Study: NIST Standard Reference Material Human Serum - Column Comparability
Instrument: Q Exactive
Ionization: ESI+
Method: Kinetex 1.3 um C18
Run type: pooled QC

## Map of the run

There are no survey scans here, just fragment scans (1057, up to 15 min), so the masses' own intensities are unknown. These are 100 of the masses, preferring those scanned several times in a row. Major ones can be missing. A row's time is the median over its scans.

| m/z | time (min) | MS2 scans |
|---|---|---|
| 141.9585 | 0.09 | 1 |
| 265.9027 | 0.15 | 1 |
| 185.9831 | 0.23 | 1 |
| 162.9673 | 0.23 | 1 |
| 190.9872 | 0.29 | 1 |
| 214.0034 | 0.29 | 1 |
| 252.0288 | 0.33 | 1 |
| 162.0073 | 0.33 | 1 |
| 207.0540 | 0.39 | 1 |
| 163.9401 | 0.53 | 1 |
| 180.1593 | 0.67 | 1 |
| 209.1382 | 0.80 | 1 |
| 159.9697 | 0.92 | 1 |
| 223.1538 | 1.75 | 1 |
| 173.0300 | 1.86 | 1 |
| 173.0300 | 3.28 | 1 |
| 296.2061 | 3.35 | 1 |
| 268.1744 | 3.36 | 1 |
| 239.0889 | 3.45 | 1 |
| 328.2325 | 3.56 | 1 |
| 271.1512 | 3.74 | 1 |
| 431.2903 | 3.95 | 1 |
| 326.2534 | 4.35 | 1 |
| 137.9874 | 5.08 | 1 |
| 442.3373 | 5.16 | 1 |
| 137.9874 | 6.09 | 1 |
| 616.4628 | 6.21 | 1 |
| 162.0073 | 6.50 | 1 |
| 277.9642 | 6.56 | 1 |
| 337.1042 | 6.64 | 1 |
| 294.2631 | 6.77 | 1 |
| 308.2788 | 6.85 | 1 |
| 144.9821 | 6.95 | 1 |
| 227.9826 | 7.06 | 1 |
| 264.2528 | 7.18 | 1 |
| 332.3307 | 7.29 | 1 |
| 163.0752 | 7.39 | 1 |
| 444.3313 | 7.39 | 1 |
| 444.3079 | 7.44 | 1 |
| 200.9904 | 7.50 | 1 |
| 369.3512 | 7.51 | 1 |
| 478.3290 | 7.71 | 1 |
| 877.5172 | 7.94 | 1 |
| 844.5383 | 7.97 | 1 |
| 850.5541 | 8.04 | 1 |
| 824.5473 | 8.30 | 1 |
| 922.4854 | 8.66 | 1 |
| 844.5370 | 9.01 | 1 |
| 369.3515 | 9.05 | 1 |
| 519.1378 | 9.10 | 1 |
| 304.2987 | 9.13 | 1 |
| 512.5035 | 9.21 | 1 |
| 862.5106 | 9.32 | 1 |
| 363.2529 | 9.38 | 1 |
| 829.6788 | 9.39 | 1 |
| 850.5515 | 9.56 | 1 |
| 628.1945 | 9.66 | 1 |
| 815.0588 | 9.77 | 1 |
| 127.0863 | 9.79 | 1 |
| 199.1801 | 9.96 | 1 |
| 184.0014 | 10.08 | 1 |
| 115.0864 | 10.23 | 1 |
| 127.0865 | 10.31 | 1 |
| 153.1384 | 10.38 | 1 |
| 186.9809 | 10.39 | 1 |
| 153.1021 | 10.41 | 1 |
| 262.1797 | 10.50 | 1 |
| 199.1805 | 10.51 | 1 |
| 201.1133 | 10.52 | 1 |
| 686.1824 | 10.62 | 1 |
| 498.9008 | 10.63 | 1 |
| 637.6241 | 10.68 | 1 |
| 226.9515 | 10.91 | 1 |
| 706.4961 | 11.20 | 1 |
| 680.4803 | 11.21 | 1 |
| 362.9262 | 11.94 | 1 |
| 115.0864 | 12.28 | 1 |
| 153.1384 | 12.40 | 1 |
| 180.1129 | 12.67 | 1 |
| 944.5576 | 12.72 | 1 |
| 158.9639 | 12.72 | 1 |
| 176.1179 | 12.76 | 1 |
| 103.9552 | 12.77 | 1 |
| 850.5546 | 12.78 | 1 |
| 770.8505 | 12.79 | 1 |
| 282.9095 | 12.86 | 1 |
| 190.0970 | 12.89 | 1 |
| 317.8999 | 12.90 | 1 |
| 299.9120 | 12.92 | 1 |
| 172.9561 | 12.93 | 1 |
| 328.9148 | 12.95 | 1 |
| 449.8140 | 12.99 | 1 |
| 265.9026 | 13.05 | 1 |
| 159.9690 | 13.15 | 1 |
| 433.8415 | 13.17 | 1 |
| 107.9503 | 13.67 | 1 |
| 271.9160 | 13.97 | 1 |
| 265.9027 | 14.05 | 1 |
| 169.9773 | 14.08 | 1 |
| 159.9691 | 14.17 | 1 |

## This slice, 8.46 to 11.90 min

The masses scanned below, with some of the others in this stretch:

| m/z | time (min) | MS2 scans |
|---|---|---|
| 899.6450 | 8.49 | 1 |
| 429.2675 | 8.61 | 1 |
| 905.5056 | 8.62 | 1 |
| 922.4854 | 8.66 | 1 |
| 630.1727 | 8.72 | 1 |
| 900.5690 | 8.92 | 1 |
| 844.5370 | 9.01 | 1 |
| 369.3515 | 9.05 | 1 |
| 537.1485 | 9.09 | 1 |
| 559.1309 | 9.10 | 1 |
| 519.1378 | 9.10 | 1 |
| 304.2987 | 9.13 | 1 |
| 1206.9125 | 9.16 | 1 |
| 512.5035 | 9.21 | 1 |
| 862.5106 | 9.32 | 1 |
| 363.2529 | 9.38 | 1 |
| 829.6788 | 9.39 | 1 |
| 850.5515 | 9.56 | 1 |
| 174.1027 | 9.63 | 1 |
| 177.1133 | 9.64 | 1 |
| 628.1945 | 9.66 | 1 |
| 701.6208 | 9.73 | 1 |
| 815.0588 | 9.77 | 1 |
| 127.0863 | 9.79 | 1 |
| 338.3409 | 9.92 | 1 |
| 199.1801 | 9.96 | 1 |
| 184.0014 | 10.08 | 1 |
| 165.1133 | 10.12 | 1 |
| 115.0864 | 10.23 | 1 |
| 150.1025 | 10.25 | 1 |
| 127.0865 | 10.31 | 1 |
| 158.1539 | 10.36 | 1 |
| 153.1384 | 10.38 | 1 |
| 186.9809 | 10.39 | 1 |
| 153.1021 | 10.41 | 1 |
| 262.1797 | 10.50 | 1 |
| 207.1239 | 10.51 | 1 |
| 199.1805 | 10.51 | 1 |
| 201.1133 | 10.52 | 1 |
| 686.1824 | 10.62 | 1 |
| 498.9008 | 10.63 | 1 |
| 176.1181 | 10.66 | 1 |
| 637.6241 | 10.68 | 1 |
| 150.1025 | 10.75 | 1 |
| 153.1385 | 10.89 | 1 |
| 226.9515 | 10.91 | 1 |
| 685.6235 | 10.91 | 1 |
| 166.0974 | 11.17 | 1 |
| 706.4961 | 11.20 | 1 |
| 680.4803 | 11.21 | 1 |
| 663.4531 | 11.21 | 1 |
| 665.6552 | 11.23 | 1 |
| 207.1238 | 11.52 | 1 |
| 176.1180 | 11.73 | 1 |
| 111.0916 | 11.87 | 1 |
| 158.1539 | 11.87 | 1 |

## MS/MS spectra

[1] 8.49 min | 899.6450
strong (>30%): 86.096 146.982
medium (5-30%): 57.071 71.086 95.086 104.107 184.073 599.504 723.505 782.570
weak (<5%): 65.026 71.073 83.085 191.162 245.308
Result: No confident match or formula.

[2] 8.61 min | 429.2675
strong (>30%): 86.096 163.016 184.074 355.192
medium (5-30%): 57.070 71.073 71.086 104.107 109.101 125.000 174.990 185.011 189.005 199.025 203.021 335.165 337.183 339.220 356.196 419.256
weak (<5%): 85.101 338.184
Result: Unassigned.

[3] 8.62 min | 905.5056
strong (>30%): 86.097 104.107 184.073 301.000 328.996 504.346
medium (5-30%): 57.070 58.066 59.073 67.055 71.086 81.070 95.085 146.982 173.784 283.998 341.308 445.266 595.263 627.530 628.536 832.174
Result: No annotation.

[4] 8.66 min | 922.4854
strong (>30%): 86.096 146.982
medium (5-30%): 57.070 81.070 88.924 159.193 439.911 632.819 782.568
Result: No annotation.

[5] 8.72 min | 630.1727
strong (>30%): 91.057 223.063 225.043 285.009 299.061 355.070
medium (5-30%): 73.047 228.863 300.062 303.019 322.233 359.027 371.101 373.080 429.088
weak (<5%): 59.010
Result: Reads as siloxane background ion. Estimated probability 0.95.

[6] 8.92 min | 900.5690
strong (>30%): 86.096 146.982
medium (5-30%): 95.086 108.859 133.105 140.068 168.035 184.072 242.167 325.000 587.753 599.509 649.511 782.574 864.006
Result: No annotation.

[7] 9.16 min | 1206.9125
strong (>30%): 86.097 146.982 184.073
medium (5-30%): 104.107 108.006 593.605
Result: Not annotated.

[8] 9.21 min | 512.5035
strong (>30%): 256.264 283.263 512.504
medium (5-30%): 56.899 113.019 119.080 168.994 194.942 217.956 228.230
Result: Ion formula C32H66NO3+; adduct and structure open. This scan alone may not settle the call. Estimated probability 0.94.
Peaks:
  512.504 C32H66NO3+ (precursor)
  283.263 C18H35O2+
  256.264 C16H34NO+

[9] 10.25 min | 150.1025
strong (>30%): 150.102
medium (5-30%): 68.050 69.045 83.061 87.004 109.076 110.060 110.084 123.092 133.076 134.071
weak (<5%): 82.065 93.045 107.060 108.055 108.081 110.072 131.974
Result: Ion formula C8H12N3+; adduct and structure open. Estimated probability 1.00.
Peaks:
  150.102 C8H12N3+ (precursor)
  134.071 C7H8N3+
  133.076 C8H9N2+
  123.092 C7H11N2+
  110.072 C5H8N3+
  109.076 C6H9N2+
  108.081 C7H10N+
  108.055 C5H6N3+
  107.060 C6H7N2+
  93.045 C5H5N2+
  83.061 C4H7N2+
  82.065 C5H8N+
  69.045 C3H5N2+
  68.050 C4H6N+

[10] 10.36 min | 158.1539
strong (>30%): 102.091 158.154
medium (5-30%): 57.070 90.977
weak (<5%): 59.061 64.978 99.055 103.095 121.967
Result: C9H20NO+; most likely C9H19NO as [M+H]+. No structure assigned. Estimated probability 0.94.
Peaks:
  158.154 C9H20NO+ (precursor)
  102.091 C5H12NO+
  57.070 C4H9+

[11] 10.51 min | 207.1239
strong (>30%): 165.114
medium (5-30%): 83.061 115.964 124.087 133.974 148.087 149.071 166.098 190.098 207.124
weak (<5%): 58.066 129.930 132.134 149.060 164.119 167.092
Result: Ion formula C10H15N4O+; adduct and structure open. Estimated probability 0.95.
Peaks:
  207.124 C10H15N4O+ (precursor)
  190.098 C10H12N3O+
  167.092 C7H11N4O+
  166.098 C8H12N3O+
  165.114 C8H13N4+
  164.119 C9H14N3+
  149.071 C8H9N2O+
  148.087 C8H10N3+
  124.087 C6H10N3+
  83.061 C4H7N2+

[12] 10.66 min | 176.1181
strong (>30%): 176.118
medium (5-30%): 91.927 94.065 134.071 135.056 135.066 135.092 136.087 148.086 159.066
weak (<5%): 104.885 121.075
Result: Ion formula C10H14N3+; adduct and structure open. Estimated probability 0.98.
Peaks:
  176.118 C10H14N3+ (precursor)
  148.086 C8H10N3+
  136.087 C7H10N3+
  135.092 C8H11N2+
  134.071 C7H8N3+
  121.075 C7H9N2+
  94.065 C6H8N+

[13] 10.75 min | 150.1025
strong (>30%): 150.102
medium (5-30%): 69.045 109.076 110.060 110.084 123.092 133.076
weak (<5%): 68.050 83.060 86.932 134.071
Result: Ion formula C8H12N3+; adduct and structure open. Estimated probability 1.00.
Peaks:
  150.102 C8H12N3+ (precursor)
  134.071 C7H8N3+
  133.076 C8H9N2+
  123.092 C7H11N2+
  109.076 C6H9N2+
  83.060 C4H7N2+
  69.045 C3H5N2+
  68.050 C4H6N+

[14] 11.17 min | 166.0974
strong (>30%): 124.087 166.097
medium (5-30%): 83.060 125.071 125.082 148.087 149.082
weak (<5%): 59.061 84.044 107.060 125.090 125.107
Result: C8H12N3O+; most likely C8H11N3O as [M+H]+. No structure assigned. Estimated probability 0.89.
Peaks:
  166.097 C8H12N3O+ (precursor)
  148.087 C8H10N3+
  125.071 C6H9N2O+
  124.087 C6H10N3+
  84.044 C4H6NO+
  83.060 C4H7N2+
Ranked candidates for C8H11N3O [M+H]+:
  N-(2,5-dimethylpyrimidin-4-yl)acetamide, CC(=O)Nc1nc(C)ncc1C (in silico), p=0.09
  CC(=O)Nc1cnc(C)nc1C (in silico), p=0.04
  CC(=O)Nc1nc(C)cnc1C (in silico), p=0.04
  something else, p=0.83

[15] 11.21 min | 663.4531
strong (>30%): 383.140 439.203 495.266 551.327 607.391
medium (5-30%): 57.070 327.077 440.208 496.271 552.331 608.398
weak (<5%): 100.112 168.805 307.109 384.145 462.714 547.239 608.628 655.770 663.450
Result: Tris(2,4-di-tert-butylphenyl)phosphate, C42H63O4P, [M+H]+, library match (level 2). SMILES CC(C)(C)c1ccc(OP(=O)(Oc2ccc(C(C)(C)C)cc2C(C)(C)C)Oc2ccc(C(C)(C)C)cc2C(C)(C)C)c(C(C)(C)C)c1.
Peaks:
  663.450 C42H64O4P+ (precursor)
  607.391 C38H56O4P+
  551.327 C34H48O4P+
  495.266 C30H40O4P+
  439.203 C26H32O4P+
  383.140 C22H24O4P+
  327.077 C18H16O4P+

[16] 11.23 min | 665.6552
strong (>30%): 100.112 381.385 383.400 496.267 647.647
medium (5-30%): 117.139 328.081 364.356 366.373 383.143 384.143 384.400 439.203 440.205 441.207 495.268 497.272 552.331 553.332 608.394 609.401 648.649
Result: C42H85N2O3+; most likely C42H84N2O3 as [M+H]+. No structure assigned. Estimated probability 0.96.
Peaks:
  647.647 C42H83N2O2+
  383.400 C24H51N2O+
  381.385 C24H49N2O+
  366.373 C24H48NO+
  364.356 C24H46NO+
  117.139 C6H17N2+
  100.112 C6H14N+
Ranked candidates for C42H84N2O3 [M+H]+:
  CCCCCCCCCCCCCCCCCC(=O)NCCCCCCNC(=O)CCCCCCCCCCC(O)CCCCCC (in silico), p=0.12
  CCCCCCCCCCCCCCCCCC(=O)NCCCCCCNC(=O)CC(O)CCCCCCCCCCCCCCC (in silico), p=0.04
  something else, p=0.84

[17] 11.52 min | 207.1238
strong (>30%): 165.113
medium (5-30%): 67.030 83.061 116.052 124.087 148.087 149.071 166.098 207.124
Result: C10H15N4O+; most likely C10H14N4O as [M+H]+. No structure assigned. Estimated probability 0.80.
Peaks:
  207.124 C10H15N4O+ (precursor)
  166.098 C8H12N3O+
  165.113 C8H13N4+
  149.071 C8H9N2O+
  148.087 C8H10N3+
  124.087 C6H10N3+
  83.061 C4H7N2+
  67.030 C3H3N2+

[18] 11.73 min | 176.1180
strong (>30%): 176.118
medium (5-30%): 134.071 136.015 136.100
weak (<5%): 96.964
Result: C10H14N3+; most likely C10H13N3 as [M+H]+. No structure assigned. Estimated probability 0.91.
Peaks:
  176.118 C10H14N3+ (precursor)
  136.100 C8H12N2+•
  134.071 C7H8N3+
Ranked candidates for C10H13N3 [M+H]+:
  1-propylbenzimidazol-2-amine, CCCn1c(N)nc2ccccc21, p=0.13
  something else, p=0.87

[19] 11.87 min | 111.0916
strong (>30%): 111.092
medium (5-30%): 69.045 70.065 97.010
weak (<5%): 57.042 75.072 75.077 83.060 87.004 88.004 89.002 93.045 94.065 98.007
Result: Ion formula C6H11N2+; adduct and structure open. Estimated probability 1.00.
Peaks:
  111.092 C6H11N2+ (precursor)
  94.065 C6H8N+
  83.060 C4H7N2+
  70.065 C4H8N+
  69.045 C3H5N2+

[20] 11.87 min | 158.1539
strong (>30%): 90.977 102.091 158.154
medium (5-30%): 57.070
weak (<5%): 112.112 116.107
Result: C9H20NO+; most likely C9H19NO as [M+H]+. No structure assigned. Estimated probability 0.99.
Peaks:
  158.154 C9H20NO+ (precursor)
  102.091 C5H12NO+
  57.070 C4H9+
Ranked candidates for C9H19NO [M+H]+:
  3-methyl-N-(2-methylpropyl)butanamide, CC(C)CNC(=O)CC(C)C, p=0.04
  N,N-dibutylformamide, CCCCN(C=O)CCCC, p=0.04
  N-(2-methylpropyl)pentanamide, CCCCC(=O)NCC(C)C, p=0.04
  something else, p=0.88

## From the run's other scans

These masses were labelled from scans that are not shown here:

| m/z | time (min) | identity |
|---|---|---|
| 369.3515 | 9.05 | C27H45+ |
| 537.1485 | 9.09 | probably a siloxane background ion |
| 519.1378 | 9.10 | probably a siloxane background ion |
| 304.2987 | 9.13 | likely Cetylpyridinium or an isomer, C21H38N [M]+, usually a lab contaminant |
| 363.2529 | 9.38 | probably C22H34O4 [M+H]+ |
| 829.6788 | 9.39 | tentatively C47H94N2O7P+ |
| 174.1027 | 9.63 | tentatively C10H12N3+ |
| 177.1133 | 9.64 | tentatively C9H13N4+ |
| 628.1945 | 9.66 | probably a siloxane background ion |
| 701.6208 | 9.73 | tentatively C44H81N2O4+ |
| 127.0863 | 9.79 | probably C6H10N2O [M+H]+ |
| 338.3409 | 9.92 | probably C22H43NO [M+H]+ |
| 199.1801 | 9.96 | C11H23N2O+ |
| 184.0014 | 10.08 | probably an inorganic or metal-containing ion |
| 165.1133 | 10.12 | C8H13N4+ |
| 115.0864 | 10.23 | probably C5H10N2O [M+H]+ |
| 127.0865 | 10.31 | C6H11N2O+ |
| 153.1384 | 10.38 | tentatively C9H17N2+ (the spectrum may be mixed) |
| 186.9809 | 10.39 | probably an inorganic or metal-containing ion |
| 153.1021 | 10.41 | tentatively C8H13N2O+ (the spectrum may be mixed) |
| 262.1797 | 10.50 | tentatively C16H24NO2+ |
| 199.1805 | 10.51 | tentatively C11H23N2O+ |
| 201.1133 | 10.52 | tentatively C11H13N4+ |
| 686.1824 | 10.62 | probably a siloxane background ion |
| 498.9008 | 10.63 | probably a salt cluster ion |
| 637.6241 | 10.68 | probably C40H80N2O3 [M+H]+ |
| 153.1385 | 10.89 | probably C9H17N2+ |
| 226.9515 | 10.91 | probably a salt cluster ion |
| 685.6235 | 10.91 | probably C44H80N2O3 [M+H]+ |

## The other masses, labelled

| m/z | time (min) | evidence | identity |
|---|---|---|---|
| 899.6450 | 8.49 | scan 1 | unassigned |
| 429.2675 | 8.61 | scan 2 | unassigned |
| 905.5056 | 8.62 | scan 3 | unassigned |
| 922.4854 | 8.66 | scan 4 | unassigned |
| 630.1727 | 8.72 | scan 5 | probably a siloxane background ion |
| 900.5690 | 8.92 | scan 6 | unassigned |
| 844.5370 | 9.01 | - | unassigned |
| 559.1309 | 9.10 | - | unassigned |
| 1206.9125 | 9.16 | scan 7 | unassigned |
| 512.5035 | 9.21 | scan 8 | probably C32H66NO3+ |
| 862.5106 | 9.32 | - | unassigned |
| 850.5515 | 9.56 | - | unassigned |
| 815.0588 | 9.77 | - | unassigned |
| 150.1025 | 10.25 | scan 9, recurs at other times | C8H12N3+ (perhaps background, or a peak's tail) |
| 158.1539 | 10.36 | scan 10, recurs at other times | probably C9H19NO [M+H]+ (perhaps background, or a peak's tail) |
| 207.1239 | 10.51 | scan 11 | C10H15N4O+ |
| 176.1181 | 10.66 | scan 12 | C10H14N3+ |
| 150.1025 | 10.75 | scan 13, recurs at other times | C8H12N3+ (perhaps background, or a peak's tail) |
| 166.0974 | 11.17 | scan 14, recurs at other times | probably C8H11N3O [M+H]+ (perhaps background, or a peak's tail) |
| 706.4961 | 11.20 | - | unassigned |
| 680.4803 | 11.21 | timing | probably [M+NH4]+ of the molecule that gives 663.4531 (putatively Tris(2,4-di-tert-butylphenyl)phosphate), usually a lab contaminant |
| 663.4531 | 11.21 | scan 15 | putatively Tris(2,4-di-tert-butylphenyl)phosphate, C42H63O4P [M+H]+, usually a lab contaminant |
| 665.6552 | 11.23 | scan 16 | probably C42H84N2O3 [M+H]+ |
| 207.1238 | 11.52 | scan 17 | probably C10H14N4O [M+H]+ |
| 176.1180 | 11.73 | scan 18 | probably C10H13N3 [M+H]+ |
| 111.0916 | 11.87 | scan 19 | C6H11N2+ |
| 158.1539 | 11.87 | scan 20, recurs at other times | probably C9H19NO [M+H]+ (perhaps background, or a peak's tail) |

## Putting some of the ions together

- At 11.21 min, 2 masses probably come from one molecule, putatively Tris(2,4-di-tert-butylphenyl)phosphate (C42H63O4P), usually a lab contaminant: 663.4531 [M+H]+ and 680.4803 [M+NH4]+.